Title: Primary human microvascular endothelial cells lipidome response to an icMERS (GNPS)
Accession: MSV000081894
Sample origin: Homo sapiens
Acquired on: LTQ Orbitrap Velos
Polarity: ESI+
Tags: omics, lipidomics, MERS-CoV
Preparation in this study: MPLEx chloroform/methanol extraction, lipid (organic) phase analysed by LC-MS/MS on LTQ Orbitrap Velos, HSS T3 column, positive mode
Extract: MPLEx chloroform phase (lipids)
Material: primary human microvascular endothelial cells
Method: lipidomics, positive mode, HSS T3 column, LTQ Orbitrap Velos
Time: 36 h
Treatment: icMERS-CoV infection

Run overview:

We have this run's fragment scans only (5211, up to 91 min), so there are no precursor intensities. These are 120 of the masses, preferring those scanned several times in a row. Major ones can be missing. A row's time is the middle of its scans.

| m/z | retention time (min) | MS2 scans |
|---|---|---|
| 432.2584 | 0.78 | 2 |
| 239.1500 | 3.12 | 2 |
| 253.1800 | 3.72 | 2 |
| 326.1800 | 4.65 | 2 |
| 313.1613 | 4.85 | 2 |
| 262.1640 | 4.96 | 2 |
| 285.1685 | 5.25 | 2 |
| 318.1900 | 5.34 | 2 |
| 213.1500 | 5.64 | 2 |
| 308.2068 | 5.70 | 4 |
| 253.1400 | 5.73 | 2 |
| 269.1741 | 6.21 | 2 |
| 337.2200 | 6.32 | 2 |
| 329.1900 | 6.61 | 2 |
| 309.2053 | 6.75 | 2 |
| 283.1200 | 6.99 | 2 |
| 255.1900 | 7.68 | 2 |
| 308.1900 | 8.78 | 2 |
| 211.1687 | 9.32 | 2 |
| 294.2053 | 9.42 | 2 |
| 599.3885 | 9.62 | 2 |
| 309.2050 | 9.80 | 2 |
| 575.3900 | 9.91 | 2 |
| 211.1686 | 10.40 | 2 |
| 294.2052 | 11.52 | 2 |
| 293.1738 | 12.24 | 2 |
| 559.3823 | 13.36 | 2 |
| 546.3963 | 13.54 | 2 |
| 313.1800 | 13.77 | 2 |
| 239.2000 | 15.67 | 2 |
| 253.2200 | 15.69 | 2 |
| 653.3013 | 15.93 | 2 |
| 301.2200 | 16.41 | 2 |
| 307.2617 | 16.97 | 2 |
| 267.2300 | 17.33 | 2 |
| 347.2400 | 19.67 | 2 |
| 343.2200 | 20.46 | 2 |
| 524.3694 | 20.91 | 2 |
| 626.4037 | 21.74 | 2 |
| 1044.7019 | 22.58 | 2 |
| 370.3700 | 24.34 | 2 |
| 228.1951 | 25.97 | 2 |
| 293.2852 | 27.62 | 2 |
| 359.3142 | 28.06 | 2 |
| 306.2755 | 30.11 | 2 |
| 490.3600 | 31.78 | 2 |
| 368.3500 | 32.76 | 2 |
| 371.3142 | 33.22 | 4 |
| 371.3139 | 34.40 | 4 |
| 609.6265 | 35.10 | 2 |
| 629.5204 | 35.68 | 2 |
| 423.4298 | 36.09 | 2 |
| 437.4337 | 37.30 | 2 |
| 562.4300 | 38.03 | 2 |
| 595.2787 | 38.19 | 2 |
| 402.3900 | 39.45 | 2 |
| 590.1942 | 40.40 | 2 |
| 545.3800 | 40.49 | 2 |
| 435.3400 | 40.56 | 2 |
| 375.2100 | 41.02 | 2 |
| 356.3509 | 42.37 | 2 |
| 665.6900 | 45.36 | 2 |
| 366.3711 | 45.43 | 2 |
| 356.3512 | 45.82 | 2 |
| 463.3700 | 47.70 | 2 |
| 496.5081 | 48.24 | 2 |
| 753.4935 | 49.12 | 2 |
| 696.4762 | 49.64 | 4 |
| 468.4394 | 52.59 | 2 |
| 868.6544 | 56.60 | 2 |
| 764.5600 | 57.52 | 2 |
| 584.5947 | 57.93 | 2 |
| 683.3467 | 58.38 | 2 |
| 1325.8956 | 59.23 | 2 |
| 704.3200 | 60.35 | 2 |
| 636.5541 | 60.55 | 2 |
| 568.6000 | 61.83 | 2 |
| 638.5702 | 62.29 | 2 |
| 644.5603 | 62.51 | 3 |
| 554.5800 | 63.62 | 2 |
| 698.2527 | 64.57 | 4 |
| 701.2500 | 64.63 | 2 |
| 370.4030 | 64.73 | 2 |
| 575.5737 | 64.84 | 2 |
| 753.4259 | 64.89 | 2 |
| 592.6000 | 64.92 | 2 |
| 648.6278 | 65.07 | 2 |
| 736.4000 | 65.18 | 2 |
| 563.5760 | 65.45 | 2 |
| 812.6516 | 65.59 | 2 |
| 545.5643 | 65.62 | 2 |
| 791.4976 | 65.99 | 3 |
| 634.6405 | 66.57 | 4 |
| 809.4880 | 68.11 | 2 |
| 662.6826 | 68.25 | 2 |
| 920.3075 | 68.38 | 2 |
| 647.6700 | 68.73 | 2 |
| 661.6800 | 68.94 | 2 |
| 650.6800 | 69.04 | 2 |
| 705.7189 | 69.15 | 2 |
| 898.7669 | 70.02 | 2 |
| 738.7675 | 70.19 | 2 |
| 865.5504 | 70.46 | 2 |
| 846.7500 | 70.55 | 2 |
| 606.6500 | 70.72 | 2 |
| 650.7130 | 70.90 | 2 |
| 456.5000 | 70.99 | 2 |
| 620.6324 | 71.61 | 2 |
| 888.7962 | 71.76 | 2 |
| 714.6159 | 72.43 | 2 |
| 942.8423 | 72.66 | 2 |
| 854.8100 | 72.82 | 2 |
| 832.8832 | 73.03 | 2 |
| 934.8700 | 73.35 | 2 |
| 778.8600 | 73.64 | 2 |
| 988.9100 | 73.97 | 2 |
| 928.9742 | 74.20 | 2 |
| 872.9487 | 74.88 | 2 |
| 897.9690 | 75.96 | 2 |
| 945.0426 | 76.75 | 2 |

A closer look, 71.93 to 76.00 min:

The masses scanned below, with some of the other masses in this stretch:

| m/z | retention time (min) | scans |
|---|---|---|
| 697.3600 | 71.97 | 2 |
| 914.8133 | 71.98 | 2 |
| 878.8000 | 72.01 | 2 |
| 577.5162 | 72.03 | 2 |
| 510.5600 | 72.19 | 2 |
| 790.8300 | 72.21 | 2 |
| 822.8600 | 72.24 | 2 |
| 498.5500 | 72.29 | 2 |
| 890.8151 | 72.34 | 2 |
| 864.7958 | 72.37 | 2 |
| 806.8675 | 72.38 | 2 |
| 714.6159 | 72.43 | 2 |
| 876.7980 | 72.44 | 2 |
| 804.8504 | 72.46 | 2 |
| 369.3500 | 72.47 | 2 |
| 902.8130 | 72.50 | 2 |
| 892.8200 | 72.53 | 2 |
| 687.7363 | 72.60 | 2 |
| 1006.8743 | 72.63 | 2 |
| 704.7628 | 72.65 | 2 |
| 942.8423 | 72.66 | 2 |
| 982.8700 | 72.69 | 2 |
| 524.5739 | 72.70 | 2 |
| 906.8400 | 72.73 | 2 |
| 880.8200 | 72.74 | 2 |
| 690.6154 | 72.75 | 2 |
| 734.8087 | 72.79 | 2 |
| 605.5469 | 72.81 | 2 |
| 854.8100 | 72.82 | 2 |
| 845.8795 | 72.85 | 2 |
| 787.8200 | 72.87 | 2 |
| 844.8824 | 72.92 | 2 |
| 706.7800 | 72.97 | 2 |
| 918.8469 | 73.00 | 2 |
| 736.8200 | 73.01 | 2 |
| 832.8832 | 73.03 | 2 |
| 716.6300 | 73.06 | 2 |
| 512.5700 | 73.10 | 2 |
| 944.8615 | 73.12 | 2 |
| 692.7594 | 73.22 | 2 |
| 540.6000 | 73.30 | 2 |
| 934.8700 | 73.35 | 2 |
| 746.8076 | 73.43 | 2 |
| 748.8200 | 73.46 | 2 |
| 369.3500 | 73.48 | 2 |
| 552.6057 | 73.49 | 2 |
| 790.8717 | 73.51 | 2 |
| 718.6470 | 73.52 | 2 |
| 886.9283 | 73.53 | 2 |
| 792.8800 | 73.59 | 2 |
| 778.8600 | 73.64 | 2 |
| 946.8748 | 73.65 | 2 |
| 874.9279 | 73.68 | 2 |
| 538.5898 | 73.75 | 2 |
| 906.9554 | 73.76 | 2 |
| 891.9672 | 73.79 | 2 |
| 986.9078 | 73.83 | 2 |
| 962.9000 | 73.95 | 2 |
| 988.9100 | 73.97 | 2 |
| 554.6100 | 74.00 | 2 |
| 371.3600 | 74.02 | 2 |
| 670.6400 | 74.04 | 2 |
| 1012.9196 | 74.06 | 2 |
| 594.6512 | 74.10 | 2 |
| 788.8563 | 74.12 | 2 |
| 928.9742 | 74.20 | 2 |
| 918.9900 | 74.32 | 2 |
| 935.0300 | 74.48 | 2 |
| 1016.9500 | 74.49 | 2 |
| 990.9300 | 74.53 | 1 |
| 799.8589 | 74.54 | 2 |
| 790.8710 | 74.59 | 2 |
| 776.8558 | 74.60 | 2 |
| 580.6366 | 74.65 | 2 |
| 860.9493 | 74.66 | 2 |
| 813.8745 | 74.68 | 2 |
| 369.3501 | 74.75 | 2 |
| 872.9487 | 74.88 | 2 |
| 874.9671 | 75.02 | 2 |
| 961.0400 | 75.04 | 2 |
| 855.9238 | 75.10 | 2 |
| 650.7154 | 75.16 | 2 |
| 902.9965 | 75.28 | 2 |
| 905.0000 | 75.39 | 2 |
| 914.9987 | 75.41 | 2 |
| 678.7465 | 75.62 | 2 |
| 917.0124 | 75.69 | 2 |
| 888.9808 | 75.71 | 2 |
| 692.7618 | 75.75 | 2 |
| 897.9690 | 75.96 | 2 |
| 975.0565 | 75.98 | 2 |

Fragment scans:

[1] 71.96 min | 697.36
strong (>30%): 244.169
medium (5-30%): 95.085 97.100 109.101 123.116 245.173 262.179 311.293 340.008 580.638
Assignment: Fragments with one fitting formula: 123.116 C9H15+, 109.101 C8H13+, 97.100 C7H13+, 95.085 C7H11+.

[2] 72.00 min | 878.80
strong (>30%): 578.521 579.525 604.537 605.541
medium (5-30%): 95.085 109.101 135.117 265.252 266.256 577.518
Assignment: Fragments with one fitting formula: 135.117 C10H15+, 109.101 C8H13+, 95.085 C7H11+.

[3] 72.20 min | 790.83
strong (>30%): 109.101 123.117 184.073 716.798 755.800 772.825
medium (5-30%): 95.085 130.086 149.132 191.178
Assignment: Fragments with one fitting formula: 149.132 C11H17+, 130.086 C6H12NO2+, 123.117 C9H15+, 109.101 C8H13+, 95.085 C7H11+.

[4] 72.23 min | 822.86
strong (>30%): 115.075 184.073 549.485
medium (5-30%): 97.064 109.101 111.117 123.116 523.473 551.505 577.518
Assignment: Fragments with one fitting formula: 123.116 C9H15+, 115.075 C6H11O2+, 111.117 C8H15+, 109.101 C8H13+.

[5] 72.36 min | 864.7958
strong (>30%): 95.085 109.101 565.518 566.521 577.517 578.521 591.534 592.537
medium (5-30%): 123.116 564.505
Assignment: [M+NH4]+ of TG 51:1, C54H102O6 (rule-based lipid annotation). Only the total of carbons and double bonds is known.
Annotated peaks: 95.085 C7H11+; 109.101 C8H13+; 123.116 C9H15+; 565.518 C36H69O4+; 577.517 C37H69O4+; 591.534 C38H71O4+

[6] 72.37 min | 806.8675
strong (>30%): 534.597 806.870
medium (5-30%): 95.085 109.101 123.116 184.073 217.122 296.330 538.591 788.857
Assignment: Fragments with one fitting formula: 123.116 C9H15+, 109.101 C8H13+, 95.085 C7H11+.

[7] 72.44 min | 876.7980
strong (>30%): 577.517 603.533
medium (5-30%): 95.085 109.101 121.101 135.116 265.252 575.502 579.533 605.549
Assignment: [M+NH4]+ of TG 52:2, C55H102O6 (rule-based lipid annotation). Only the total of carbons and double bonds is known.
Annotated peaks: 95.085 C7H11+; 109.101 C8H13+; 121.101 C9H13+; 135.116 C10H15+; 265.252 C18H33O+; 575.502 C37H67O4+; 577.517 C37H69O4+; 579.533 C37H71O4+; 603.533 C39H71O4+; 605.549 C39H73O4+

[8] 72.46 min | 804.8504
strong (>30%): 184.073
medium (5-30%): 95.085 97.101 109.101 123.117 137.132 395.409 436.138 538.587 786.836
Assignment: Fragments with one fitting formula: 137.132 C10H17+, 123.117 C9H15+, 109.101 C8H13+, 97.101 C7H13+, 95.085 C7H11+.

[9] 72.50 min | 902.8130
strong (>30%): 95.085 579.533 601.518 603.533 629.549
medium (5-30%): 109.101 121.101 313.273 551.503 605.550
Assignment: [M+NH4]+ of TG 54:3, C57H104O6 (rule-based lipid annotation).
Annotated peaks: 95.085 C7H11+; 109.101 C8H13+; 121.101 C9H13+; 313.273 C19H37O3+; 551.503 C35H67O4+; 579.533 C37H71O4+; 601.518 C39H69O4+; 603.533 C39H71O4+; 605.550 C39H73O4+; 629.549 C41H73O4+

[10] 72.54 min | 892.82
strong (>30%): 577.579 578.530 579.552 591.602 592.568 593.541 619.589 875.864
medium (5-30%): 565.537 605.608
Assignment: Best ion formula, uncertain: C56H108NO6+. The selected precursor is its M+2 isotope peak.

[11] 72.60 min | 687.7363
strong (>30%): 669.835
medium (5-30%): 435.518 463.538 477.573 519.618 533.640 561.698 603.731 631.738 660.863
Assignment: Likely inorganic or metal-containing ion.

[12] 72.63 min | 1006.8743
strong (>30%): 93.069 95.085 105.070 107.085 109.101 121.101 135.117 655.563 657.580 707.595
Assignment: Level 3: TG 62:7 | C65H112O6 | [M+NH4]+.
Annotated peaks: 93.069 C7H9+; 95.085 C7H11+; 105.070 C8H9+; 107.085 C8H11+; 109.101 C8H13+; 121.101 C9H13+; 135.117 C10H15+; 655.563 C43H75O4+; 657.580 C43H77O4+; 707.595 C47H79O4+

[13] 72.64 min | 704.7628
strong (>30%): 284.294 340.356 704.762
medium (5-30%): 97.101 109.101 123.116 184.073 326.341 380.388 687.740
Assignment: Fragments with one fitting formula: 123.116 C9H15+, 109.101 C8H13+, 97.101 C7H13+.

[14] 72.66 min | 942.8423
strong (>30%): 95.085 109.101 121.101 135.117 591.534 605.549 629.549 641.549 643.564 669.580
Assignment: Lipid: TG 57:4 (C60H108O6, [M+NH4]+). Only the total of carbons and double bonds is known.
Annotated peaks: 95.085 C7H11+; 109.101 C8H13+; 121.101 C9H13+; 135.117 C10H15+; 591.534 C38H71O4+; 605.549 C39H73O4+; 629.549 C41H73O4+; 641.549 C42H73O4+; 643.564 C42H75O4+; 669.580 C44H77O4+

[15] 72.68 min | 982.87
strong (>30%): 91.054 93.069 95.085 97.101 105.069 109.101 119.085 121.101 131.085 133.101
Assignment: Best ion formula, uncertain: C63H114NO6+.

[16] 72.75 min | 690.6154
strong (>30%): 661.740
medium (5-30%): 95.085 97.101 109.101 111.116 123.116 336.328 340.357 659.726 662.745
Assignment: Fragments with one fitting formula: 123.116 C9H15+, 111.116 C8H15+, 109.101 C8H13+, 97.101 C7H13+, 95.085 C7H11+.

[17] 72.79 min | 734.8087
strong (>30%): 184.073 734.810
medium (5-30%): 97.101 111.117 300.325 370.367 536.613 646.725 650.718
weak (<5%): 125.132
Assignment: Fragments with one fitting formula: 125.132 C9H17+, 111.117 C8H15+, 97.101 C7H13+.

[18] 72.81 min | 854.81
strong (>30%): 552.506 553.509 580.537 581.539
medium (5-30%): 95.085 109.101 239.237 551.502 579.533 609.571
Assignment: Fragments with one fitting formula: 109.101 C8H13+, 95.085 C7H11+.

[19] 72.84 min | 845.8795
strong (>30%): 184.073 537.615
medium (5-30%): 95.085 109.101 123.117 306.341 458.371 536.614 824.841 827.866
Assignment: Fragments with one fitting formula: 123.117 C9H15+, 109.101 C8H13+, 95.085 C7H11+.

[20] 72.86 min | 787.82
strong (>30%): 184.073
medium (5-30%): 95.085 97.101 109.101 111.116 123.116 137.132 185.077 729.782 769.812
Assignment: Fragments with one fitting formula: 137.132 C10H17+, 123.116 C9H15+, 111.116 C8H15+, 109.101 C8H13+, 97.101 C7H13+, 95.085 C7H11+.

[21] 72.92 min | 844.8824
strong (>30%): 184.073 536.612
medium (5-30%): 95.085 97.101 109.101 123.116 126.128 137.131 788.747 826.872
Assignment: Fragments with one fitting formula: 126.128 C8H16N+, 123.116 C9H15+, 109.101 C8H13+, 97.101 C7H13+, 95.085 C7H11+.

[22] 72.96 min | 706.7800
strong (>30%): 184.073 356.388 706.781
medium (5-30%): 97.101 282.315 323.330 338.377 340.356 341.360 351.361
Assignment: Fragments with one fitting formula: 97.101 C7H13+.

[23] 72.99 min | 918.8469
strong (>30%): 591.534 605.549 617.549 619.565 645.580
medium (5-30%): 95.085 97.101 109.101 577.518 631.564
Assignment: Level 3: TG 55:2 | C58H108O6 | [M+NH4]+. Only the total of carbons and double bonds is known.
Annotated peaks: 95.085 C7H11+; 97.101 C7H13+; 109.101 C8H13+; 577.518 C37H69O4+; 591.534 C38H71O4+; 605.549 C39H73O4+; 617.549 C40H73O4+; 619.565 C40H75O4+; 631.564 C41H75O4+; 645.580 C42H77O4+

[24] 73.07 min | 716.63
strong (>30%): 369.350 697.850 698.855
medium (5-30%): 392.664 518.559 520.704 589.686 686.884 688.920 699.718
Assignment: Lipid: CE 22:5 (C49H78O2, [M+NH4]+). The chain is known only by its carbons and double bonds.
Annotated peaks: 369.350 C27H45+

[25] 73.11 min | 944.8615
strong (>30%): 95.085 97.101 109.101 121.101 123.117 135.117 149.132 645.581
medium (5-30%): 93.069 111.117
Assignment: [M+NH4]+ of C60H110O6. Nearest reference: TG 57:3; the fit is partial.
Annotated peaks: 93.069 C7H9+; 95.085 C7H11+; 97.101 C7H13+; 109.101 C8H13+; 111.117 C8H15+; 121.101 C9H13+; 123.117 C9H15+; 135.117 C10H15+; 149.132 C11H17+; 645.581 C42H77O4+

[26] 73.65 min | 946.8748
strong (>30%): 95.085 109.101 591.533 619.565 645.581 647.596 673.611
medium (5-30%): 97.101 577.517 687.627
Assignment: [M+NH4]+ of TG 57:2, C60H112O6 (rule-based lipid annotation).
Annotated peaks: 95.085 C7H11+; 97.101 C7H13+; 109.101 C8H13+; 577.517 C37H69O4+; 591.533 C38H71O4+; 619.565 C40H75O4+; 645.581 C42H77O4+; 647.596 C42H79O4+; 673.611 C44H81O4+; 687.627 C45H83O4+

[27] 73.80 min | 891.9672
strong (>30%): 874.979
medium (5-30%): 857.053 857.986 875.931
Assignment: Best ion formula, uncertain: C60H124NO2+. The selected precursor is its M+1 isotope peak.

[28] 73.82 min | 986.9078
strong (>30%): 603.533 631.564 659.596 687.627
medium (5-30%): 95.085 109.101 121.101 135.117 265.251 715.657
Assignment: triacylglycerol; TG 60:3; C63H116O6; [M+NH4]+.
Annotated peaks: 95.085 C7H11+; 109.101 C8H13+; 121.101 C9H13+; 135.117 C10H15+; 265.251 C18H33O+; 603.533 C39H71O4+; 631.564 C41H75O4+; 659.596 C43H79O4+; 687.627 C45H83O4+; 715.657 C47H87O4+

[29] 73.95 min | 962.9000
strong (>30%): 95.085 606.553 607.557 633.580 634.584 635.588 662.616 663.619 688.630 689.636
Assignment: Composition C61H118NO6+; not identified further. The selected precursor is its M+2 isotope peak.

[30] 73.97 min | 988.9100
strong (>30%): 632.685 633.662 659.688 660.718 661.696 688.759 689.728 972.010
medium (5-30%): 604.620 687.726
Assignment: Best ion formula, uncertain: C63H120NO6+. The selected precursor is its M+2 isotope peak.

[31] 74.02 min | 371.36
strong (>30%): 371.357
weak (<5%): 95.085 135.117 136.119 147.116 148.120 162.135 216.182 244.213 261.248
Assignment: Fragments with one fitting formula: 147.116 C11H15+, 135.117 C10H15+, 95.085 C7H11+.

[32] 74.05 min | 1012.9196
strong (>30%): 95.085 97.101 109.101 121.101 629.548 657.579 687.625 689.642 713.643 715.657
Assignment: Level 3: TG 62:4 | C65H118O6 | [M+NH4]+. Sum composition; the individual chains are not resolved.
Annotated peaks: 95.085 C7H11+; 97.101 C7H13+; 109.101 C8H13+; 121.101 C9H13+; 629.548 C41H73O4+; 657.579 C43H77O4+; 687.625 C45H83O4+; 689.642 C45H85O4+; 713.643 C47H85O4+; 715.657 C47H87O4+

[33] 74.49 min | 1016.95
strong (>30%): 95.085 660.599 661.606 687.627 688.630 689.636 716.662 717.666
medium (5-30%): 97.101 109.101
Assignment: [M+NH4]+ of TG 62:2, C65H122O6 (rule-based lipid annotation). Sum composition; the individual chains are not resolved.
Annotated peaks: 95.085 C7H11+; 97.101 C7H13+; 109.101 C8H13+; 687.627 C45H83O4+

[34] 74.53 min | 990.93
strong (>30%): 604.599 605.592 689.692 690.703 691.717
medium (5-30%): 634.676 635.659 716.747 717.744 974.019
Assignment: Best ion formula, uncertain: C63H122NO6+. The selected precursor is its M+2 isotope peak.

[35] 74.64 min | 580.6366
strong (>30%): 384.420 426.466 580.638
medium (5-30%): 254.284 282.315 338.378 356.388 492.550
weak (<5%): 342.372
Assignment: Unknown.

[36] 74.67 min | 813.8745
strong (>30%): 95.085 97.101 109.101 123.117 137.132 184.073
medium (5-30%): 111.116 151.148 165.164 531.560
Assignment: Fragments with one fitting formula: 165.164 C12H21+, 151.148 C11H19+, 137.132 C10H17+, 123.117 C9H15+, 111.116 C8H15+, 109.101 C8H13+, 97.101 C7H13+, 95.085 C7H11+.

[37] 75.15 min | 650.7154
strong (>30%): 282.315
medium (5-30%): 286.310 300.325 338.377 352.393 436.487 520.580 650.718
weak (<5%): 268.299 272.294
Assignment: Not annotated.

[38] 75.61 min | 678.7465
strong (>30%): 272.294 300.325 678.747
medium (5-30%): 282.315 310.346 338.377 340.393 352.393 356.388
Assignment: Not annotated.

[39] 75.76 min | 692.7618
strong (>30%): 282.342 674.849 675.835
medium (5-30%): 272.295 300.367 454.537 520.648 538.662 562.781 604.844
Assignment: Likely inorganic or metal-containing ion.

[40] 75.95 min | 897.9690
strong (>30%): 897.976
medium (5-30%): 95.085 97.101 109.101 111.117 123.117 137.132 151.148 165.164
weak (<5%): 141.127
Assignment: Fragments with one fitting formula: 165.164 C12H21+, 151.148 C11H19+, 141.127 C9H17O+, 137.132 C10H17+, 123.117 C9H15+, 111.117 C8H15+, 109.101 C8H13+, 97.101 C7H13+, 95.085 C7H11+.

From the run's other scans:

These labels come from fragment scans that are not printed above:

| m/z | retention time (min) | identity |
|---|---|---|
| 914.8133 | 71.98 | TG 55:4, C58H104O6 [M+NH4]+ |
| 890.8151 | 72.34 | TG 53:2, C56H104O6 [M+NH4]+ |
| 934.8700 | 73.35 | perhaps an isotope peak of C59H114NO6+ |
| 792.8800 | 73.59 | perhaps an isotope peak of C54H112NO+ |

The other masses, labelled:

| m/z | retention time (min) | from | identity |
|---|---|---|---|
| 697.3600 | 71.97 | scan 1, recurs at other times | unassigned (perhaps background, or a peak's tail) |
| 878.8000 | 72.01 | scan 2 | unassigned |
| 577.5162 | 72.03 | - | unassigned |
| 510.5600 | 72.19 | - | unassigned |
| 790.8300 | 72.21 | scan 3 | unassigned |
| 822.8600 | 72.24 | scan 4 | unassigned |
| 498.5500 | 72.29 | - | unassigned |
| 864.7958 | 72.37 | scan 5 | TG 51:1, C54H102O6 [M+NH4]+ |
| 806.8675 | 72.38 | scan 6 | unassigned |
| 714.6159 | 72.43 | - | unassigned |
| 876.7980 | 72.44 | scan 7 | TG 52:2, C55H102O6 [M+NH4]+ |
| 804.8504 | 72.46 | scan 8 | unassigned |
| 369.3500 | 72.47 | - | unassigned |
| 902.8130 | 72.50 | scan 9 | TG 54:3, C57H104O6 [M+NH4]+ |
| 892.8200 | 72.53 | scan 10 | perhaps an isotope peak of C56H108NO6+ |
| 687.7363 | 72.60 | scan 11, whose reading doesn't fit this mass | unassigned |
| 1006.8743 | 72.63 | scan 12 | TG 62:7, C65H112O6 [M+NH4]+ |
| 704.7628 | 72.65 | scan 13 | unassigned |
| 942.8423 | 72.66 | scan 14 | TG 57:4, C60H108O6 [M+NH4]+ |
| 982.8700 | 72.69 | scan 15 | perhaps an isotope peak of C63H114NO6+ |
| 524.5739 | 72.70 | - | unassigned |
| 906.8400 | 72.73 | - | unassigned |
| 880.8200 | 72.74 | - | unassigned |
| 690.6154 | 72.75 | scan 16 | unassigned |
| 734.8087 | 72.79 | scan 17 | unassigned |
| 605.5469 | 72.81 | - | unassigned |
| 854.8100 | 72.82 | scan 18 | unassigned |
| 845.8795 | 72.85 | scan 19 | unassigned |
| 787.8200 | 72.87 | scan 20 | unassigned |
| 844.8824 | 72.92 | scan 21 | unassigned |
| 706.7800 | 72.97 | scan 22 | unassigned |
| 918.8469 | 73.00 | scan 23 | TG 55:2, C58H108O6 [M+NH4]+ |
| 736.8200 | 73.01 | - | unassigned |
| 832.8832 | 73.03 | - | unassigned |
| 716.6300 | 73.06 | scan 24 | CE 22:5, C49H78O2 [M+NH4]+ |
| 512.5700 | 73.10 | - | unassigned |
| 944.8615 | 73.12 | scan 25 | tentatively TG 57:3 or an isomer, C60H110O6 [M+NH4]+ |
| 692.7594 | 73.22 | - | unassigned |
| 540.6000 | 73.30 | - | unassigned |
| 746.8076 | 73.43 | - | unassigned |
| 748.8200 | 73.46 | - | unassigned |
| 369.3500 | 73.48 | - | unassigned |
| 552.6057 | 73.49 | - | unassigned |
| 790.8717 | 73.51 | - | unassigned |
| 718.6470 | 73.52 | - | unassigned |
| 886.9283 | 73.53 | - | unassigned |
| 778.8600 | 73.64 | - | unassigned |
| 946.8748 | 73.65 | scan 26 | TG 57:2, C60H112O6 [M+NH4]+ |
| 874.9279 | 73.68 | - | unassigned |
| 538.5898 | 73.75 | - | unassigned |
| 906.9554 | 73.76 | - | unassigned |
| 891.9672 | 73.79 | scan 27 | perhaps an isotope peak of C60H124NO2+ |
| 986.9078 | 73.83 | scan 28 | TG 60:3, C63H116O6 [M+NH4]+ |
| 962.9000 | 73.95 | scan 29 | perhaps an isotope peak of C61H118NO6+ |
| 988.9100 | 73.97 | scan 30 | perhaps an isotope peak of C63H120NO6+ |
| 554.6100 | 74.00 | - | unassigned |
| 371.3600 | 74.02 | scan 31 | unassigned |
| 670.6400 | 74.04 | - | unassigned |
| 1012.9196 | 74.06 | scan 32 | TG 62:4, C65H118O6 [M+NH4]+ |
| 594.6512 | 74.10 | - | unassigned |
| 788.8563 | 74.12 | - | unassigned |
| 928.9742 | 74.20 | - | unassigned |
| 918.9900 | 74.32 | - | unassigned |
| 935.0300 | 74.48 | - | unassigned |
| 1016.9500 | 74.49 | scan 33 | TG 62:2, C65H122O6 [M+NH4]+ |
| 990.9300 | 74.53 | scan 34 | perhaps an isotope peak of C63H122NO6+ |
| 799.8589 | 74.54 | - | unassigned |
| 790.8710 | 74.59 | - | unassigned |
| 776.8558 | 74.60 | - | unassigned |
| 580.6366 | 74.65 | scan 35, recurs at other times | unassigned (perhaps background, or a peak's tail) |
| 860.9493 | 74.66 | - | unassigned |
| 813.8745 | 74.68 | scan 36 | unassigned |
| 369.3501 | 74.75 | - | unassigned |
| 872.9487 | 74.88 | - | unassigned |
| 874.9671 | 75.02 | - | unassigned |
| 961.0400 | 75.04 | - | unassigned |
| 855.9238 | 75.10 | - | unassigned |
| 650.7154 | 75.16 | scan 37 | unassigned |
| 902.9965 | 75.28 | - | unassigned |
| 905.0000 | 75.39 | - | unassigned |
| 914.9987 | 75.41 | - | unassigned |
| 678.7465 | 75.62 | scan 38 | unassigned |
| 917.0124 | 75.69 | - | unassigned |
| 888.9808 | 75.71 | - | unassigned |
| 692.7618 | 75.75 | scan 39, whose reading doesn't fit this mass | unassigned |
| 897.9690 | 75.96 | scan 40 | unassigned |
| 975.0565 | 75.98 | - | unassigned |